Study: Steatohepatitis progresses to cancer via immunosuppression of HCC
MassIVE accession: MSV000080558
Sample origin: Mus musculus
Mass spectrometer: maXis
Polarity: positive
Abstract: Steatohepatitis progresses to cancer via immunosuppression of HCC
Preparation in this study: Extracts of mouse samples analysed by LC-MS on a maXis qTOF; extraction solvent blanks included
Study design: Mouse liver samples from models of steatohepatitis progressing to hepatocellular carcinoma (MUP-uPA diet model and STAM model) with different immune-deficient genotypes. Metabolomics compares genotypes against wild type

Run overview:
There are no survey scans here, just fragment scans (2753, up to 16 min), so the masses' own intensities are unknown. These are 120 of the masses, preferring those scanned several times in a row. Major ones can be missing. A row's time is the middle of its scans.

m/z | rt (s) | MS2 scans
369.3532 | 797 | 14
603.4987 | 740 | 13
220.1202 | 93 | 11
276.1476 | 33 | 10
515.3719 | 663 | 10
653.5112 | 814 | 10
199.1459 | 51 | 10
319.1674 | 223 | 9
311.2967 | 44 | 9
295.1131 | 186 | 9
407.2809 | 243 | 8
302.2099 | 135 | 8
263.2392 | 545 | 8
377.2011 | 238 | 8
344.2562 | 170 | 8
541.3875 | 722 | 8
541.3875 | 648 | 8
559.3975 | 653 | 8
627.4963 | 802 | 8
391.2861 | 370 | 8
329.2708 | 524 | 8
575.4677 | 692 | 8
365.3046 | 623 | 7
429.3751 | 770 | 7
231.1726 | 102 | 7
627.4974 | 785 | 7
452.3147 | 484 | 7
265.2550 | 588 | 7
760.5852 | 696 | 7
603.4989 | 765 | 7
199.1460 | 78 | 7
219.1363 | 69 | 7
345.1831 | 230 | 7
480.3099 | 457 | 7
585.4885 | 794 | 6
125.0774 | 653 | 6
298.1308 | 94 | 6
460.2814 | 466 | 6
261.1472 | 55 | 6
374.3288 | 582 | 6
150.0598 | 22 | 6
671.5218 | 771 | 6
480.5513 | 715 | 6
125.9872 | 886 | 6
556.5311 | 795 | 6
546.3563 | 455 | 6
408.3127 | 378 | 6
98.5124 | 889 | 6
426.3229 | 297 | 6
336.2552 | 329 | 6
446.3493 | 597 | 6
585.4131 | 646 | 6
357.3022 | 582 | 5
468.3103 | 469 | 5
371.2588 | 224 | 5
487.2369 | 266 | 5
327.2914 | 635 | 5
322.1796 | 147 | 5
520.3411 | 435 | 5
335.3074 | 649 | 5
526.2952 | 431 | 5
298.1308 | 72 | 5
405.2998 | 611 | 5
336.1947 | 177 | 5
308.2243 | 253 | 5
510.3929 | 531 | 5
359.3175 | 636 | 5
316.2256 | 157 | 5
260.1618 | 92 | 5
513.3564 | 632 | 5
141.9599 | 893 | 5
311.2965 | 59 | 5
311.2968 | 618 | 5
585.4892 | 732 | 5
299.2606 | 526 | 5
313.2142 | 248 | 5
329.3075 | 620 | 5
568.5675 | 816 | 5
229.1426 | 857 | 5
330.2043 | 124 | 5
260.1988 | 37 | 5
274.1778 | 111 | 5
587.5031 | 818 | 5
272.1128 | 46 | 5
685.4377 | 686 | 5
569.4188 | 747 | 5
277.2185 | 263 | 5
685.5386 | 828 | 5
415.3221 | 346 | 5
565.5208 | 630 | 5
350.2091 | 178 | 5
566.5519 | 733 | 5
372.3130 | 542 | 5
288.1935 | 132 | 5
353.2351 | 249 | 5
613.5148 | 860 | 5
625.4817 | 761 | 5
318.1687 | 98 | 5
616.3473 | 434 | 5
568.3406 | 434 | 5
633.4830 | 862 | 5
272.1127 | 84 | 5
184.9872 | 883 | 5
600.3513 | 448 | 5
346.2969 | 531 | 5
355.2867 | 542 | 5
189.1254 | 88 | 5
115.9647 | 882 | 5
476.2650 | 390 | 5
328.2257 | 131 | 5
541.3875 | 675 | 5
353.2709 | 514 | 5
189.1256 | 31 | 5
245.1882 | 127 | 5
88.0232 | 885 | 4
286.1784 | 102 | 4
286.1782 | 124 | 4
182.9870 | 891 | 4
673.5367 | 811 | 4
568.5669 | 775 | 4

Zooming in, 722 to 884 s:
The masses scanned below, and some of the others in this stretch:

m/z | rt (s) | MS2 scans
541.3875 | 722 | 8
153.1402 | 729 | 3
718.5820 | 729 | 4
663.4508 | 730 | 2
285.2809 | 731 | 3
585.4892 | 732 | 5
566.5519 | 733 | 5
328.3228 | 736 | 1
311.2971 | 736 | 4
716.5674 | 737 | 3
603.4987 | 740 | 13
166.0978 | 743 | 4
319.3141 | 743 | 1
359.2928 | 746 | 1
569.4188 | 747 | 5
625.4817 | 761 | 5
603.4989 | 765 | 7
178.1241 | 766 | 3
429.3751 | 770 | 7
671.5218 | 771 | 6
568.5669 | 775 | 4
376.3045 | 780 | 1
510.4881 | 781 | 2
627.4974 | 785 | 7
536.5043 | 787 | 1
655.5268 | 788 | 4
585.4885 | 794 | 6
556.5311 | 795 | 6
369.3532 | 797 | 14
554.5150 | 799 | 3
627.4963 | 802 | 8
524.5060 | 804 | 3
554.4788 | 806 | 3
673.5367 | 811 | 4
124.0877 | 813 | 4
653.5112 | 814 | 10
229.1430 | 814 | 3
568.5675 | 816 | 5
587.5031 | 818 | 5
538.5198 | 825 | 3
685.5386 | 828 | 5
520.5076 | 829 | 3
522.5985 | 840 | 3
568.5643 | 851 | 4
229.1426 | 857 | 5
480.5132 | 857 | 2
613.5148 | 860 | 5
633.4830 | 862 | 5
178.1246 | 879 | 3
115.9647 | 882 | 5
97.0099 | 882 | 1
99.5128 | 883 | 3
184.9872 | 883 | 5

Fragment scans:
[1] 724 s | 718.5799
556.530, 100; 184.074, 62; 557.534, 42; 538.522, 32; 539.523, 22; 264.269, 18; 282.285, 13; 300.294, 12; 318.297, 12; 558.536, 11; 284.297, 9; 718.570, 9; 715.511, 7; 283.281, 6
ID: [M+H]+ of PC O-32:1, C40H80NO7P (rule-based lipid annotation).
Assigned peaks: m/z 718.570 precursor; m/z 539.523 C38H67O+; m/z 538.522 C34H68NO3+ (loss of C6H13O4P); m/z 300.294 C18H38NO2+; m/z 284.297 C18H38NO+; m/z 264.269 C18H34N+; m/z 184.074 C5H15NO4P+

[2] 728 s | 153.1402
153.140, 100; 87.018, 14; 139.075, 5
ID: The ion is C9H17N2+. A better scan would help confirm this.

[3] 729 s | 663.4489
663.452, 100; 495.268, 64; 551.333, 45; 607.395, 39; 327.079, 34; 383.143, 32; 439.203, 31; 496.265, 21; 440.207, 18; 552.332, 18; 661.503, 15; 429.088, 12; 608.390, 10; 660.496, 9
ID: Likely formula C42H63O4P ([M+H]+, ion C42H64O4P+). A better scan would help confirm this. (p = 0.70).
Chance of each structure for C42H63O4P [M+H]+: Tris(2,4-di-tert-butylphenyl)phosphate, CC(C)(C)c1ccc(OP(=O)(Oc2ccc(C(C)(C)C)cc2C(C)(C)C)Oc2ccc(C(C)(C)C)cc2C(C)(C)C)c(C(C)(C)C)c1 (16%); tris(2,6-ditert-butylphenyl) phosphate, CC(C)(C)c1cccc(C(C)(C)C)c1OP(=O)(Oc1c(C(C)(C)C)cccc1C(C)(C)C)Oc1c(C(C)(C)C)cccc1C(C)(C)C (5%); none of these (79%)
Assigned peaks: m/z 663.452 precursor; m/z 607.395 C38H56O4P+ (loss of C4H8); m/z 551.333 C34H48O4P+ (loss of C8H16); m/z 495.268 C30H40O4P+ (loss of C12H24); m/z 439.203 C26H32O4P+; m/z 383.143 C22H24O4P+

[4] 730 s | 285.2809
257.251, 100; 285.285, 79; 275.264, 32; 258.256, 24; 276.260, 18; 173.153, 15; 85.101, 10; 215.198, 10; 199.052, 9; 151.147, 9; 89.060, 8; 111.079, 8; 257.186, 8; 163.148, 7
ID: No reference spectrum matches. No formula scored well. Precursor loses C2H4 to 257.251. By mass alone: 89.060 C4H9O2+, 85.101 C6H13+.

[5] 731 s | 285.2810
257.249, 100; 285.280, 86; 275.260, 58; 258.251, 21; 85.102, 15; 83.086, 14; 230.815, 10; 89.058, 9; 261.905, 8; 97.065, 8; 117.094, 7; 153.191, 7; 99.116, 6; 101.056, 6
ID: Tentatively ethyl hexadecanoate, CCCCCCCCCCCCCCCC(=O)OCC or a related isomer (C18H36O2, [M+H]+). (p = 0.58).
Assigned peaks: m/z 285.280 precursor; m/z 257.249 C16H33O2+ (loss of C2H4); m/z 97.065 C6H9O+; m/z 85.102 C6H13+; m/z 83.086 C6H11+

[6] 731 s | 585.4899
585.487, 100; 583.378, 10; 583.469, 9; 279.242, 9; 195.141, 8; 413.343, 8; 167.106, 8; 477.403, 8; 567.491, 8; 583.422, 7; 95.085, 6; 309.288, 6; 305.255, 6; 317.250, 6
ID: Tentative composition C38H65O4+. A better scan would help confirm this.

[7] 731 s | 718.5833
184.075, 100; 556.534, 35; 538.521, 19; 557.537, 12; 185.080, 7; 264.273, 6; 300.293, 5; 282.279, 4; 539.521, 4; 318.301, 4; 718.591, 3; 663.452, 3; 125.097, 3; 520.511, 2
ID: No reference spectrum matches. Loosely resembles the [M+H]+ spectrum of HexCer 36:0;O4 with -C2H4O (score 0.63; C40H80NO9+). No formula scored well. Precursor loses C6H10O5 to 556.534, C6H12O6 to 538.521.

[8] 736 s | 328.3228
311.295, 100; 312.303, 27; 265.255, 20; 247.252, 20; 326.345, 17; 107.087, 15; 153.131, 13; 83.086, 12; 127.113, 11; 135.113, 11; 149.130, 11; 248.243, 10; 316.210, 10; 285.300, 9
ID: The ion is C20H42NO2+. (p = 0.96).
Assigned peaks: m/z 311.295 C20H39O2+ (loss of NH3); m/z 265.255 C18H33O+; m/z 127.113 C8H15O+; m/z 107.087 C8H11+; m/z 83.086 C6H11+

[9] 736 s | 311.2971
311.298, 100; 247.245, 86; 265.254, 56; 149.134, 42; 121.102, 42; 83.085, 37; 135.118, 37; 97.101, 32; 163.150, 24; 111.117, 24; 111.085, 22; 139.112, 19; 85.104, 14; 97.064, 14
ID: Tentative: FA 18:1 ethyl ester (C20H38O2, [M+H]+).
Assigned peaks: m/z 311.298 precursor; m/z 265.254 C18H33O+ (loss of C2H6O); m/z 247.245 C18H31+; m/z 163.150 C12H19+; m/z 149.134 C11H17+; m/z 139.112 C9H15O+ (loss of C11H24O); m/z 135.118 C10H15+; m/z 121.102 C9H13+; m/z 111.117 C8H15+; m/z 97.101 C7H13+; m/z 97.064 C6H9O+; m/z 83.085 C6H11+

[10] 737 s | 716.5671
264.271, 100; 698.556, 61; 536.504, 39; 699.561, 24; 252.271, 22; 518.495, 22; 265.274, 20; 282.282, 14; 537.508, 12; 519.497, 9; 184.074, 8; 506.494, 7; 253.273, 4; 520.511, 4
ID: Likely formula C40H77NO9 ([M+H]+, ion C40H78NO9+). (p = 0.99). Likely class: Sphingolipids.
Assigned peaks: m/z 698.556 C40H76NO8+ (loss of H2O); m/z 536.504 C34H66NO3+ (loss of C6H12O6); m/z 520.511 C34H66NO2+ (loss of C6H12O7); m/z 518.495 C34H64NO2+ (loss of C6H14O7); m/z 506.494 C33H64NO2+; m/z 282.282 C18H36NO+; m/z 264.271 C18H34N+; m/z 252.271 C17H34N+

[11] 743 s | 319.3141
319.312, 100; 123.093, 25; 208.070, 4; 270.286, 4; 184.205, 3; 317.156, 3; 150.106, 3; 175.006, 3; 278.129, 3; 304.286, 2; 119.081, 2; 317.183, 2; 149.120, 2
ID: Tentatively N,N-dimethyl-1-tetradecylpyridin-1-ium-4-amine, CCCCCCCCCCCCCC[n+]1ccc(N(C)C)cc1 or a related isomer (C21H39N2, [M]+). A better scan would help confirm this. (p = 0.66).
Assigned peaks: m/z 319.312 precursor; m/z 123.093 C7H11N2+ (loss of C14H28)

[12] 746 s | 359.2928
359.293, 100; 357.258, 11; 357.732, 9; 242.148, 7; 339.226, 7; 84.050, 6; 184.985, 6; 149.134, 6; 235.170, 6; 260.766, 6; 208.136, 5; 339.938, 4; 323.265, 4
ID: Tentative composition C22H40NaO2+. This ion alone may not settle the call.

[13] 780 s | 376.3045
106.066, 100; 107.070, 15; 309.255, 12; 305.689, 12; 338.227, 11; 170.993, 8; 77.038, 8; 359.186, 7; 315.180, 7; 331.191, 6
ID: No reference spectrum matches. Tentative formulas, best first: C20H42NO5+, score 0.15; C27H38N+, score 0.13. By mass alone: 106.066 C7H8N+.

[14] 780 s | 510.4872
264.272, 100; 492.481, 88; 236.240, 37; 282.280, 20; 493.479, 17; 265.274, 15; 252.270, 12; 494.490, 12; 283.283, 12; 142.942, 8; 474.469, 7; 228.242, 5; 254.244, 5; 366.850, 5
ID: Lipid: Cer 32:1;O2 (C32H63NO3, [M+H]+).
Assigned peaks: m/z 492.481 C32H62NO2+ (loss of H2O); m/z 474.469 C32H60NO+ (loss of 2 H2O); m/z 282.280 C18H36NO+; m/z 264.272 C18H34N+; m/z 252.270 C17H34N+; m/z 236.240 C16H30N+

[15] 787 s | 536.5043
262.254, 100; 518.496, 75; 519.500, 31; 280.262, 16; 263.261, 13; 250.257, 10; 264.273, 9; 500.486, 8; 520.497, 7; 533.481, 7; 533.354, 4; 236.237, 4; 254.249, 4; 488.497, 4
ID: Likely formula C34H65NO3 ([M+H]+, ion C34H66NO3+). (p = 0.97).
Assigned peaks: m/z 518.496 C34H64NO2+ (loss of H2O); m/z 500.486 C34H62NO+ (loss of 2 H2O); m/z 262.254 C18H32N+; m/z 236.237 C16H30N+

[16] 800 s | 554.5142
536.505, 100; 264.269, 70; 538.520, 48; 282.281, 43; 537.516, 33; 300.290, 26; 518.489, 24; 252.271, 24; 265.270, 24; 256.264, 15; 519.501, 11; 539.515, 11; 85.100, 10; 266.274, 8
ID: Likely formula C34H67NO4 ([M+H]+, ion C34H68NO4+). (p = 0.96).
Assigned peaks: m/z 536.505 C34H66NO3+ (loss of H2O); m/z 300.290 C18H38NO2+; m/z 282.281 C18H36NO+; m/z 264.269 C18H34N+; m/z 256.264 C16H34NO+; m/z 252.271 C17H34N+; m/z 85.100 C6H13+

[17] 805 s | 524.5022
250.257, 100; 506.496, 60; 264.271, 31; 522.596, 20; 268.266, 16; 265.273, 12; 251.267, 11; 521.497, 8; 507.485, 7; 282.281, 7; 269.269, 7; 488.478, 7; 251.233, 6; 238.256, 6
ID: Likely formula C33H65NO3 ([M+H]+, ion C33H66NO3+). (p = 0.94).
Assigned peaks: m/z 507.485 C33H63O3+ (loss of NH3); m/z 506.496 C33H64NO2+ (loss of H2O); m/z 282.281 C18H36NO+; m/z 268.266 C17H34NO+; m/z 264.271 C18H34N+; m/z 250.257 C17H32N+; m/z 238.256 C16H32N+

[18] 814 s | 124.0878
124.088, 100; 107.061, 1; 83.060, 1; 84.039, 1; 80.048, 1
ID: The ion is C6H10N3+. (p = 1.00).
Assigned peaks: m/z 124.088 precursor; m/z 107.061 C6H7N2+ (loss of NH3); m/z 83.060 C4H7N2+ (loss of C2H3N)

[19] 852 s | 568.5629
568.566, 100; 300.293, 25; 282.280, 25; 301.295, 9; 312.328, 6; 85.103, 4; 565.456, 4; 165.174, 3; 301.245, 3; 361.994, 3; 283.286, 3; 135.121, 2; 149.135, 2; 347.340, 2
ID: Tentative composition C36H74NO3+. A better scan would help confirm this. (p = 0.89).
Assigned peaks: m/z 568.566 precursor; m/z 312.328 C20H42NO+; m/z 300.293 C18H38NO2+; m/z 282.280 C18H36NO+; m/z 149.135 C11H17+; m/z 85.103 C6H13+

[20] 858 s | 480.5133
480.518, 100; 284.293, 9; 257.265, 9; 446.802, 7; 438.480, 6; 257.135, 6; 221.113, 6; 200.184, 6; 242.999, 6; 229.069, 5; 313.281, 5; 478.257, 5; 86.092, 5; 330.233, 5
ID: Tentative composition C32H66NO+. A better scan would help confirm this.

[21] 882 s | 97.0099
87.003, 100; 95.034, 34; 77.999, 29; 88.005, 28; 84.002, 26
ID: Tentative composition C2H3F2O2+. Much of the strong signal is not assigned to this ion.

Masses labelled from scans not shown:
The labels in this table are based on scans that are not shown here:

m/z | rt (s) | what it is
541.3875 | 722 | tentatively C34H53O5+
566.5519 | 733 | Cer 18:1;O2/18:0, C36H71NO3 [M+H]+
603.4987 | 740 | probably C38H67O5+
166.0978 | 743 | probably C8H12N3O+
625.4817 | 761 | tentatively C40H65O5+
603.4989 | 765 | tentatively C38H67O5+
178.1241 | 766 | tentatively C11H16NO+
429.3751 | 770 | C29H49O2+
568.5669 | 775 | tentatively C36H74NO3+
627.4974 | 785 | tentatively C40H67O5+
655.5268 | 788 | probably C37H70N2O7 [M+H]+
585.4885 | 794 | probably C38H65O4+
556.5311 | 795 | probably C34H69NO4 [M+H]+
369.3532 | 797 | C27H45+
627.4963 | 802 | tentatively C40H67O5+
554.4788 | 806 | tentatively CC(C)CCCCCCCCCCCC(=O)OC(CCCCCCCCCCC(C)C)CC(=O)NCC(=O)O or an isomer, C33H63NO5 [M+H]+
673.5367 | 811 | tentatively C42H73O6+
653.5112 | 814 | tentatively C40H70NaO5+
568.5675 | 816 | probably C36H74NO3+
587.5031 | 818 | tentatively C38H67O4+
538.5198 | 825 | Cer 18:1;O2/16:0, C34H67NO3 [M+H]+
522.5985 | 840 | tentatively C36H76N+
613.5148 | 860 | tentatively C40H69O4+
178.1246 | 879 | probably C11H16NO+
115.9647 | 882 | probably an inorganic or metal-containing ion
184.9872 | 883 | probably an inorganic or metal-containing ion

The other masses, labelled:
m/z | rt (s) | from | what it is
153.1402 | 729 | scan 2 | probably C9H17N2+
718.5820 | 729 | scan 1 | PC O-32:1, C40H80NO7P [M+H]+
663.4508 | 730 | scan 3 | probably C42H63O4P [M+H]+
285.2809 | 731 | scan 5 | tentatively ethyl hexadecanoate or an isomer, C18H36O2 [M+H]+
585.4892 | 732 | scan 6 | tentatively C38H65O4+
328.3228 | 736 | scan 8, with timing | probably [M+NH4]+ of the molecule that gives 311.2971 (tentatively FA 18:1 ethyl ester or an isomer)
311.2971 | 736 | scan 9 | tentatively FA 18:1 ethyl ester or an isomer, C20H38O2 [M+H]+
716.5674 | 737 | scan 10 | probably C40H77NO9 [M+H]+
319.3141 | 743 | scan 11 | tentatively N,N-dimethyl-1-tetradecylpyridin-1-ium-4-amine or an isomer, C21H39N2 [M]+, usually a lab contaminant
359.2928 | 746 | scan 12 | tentatively C22H40NaO2+
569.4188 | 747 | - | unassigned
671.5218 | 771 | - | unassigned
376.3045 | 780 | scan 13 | unassigned
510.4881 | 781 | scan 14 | Cer 32:1;O2, C32H63NO3 [M+H]+
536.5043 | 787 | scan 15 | probably C34H65NO3 [M+H]+
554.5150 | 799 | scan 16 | probably C34H67NO4 [M+H]+
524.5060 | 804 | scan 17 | probably C33H65NO3 [M+H]+
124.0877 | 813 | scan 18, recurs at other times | C6H10N3+ (perhaps background, or a peak's tail)
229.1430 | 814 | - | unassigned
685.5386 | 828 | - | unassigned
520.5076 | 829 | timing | probably [M+H-H2O]+ of the molecule that gives 538.5198 (Cer 18:1;O2/16:0)
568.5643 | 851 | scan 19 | tentatively C36H74NO3+
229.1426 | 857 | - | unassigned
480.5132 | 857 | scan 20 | tentatively C32H66NO+
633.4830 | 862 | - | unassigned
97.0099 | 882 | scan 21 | tentatively C2H3F2O2+ (the spectrum may be mixed)
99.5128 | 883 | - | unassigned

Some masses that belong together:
- At 736 s, 2 masses probably come from one molecule, tentatively FA 18:1 ethyl ester or an isomer (C20H38O2): 311.2971 [M+H]+ and 328.3228 [M+NH4]+.
- At 825 s, 2 masses probably come from one molecule, Cer 18:1;O2/16:0 (C34H67NO3): 538.5198 [M+H]+ and 520.5076 [M+H-H2O]+.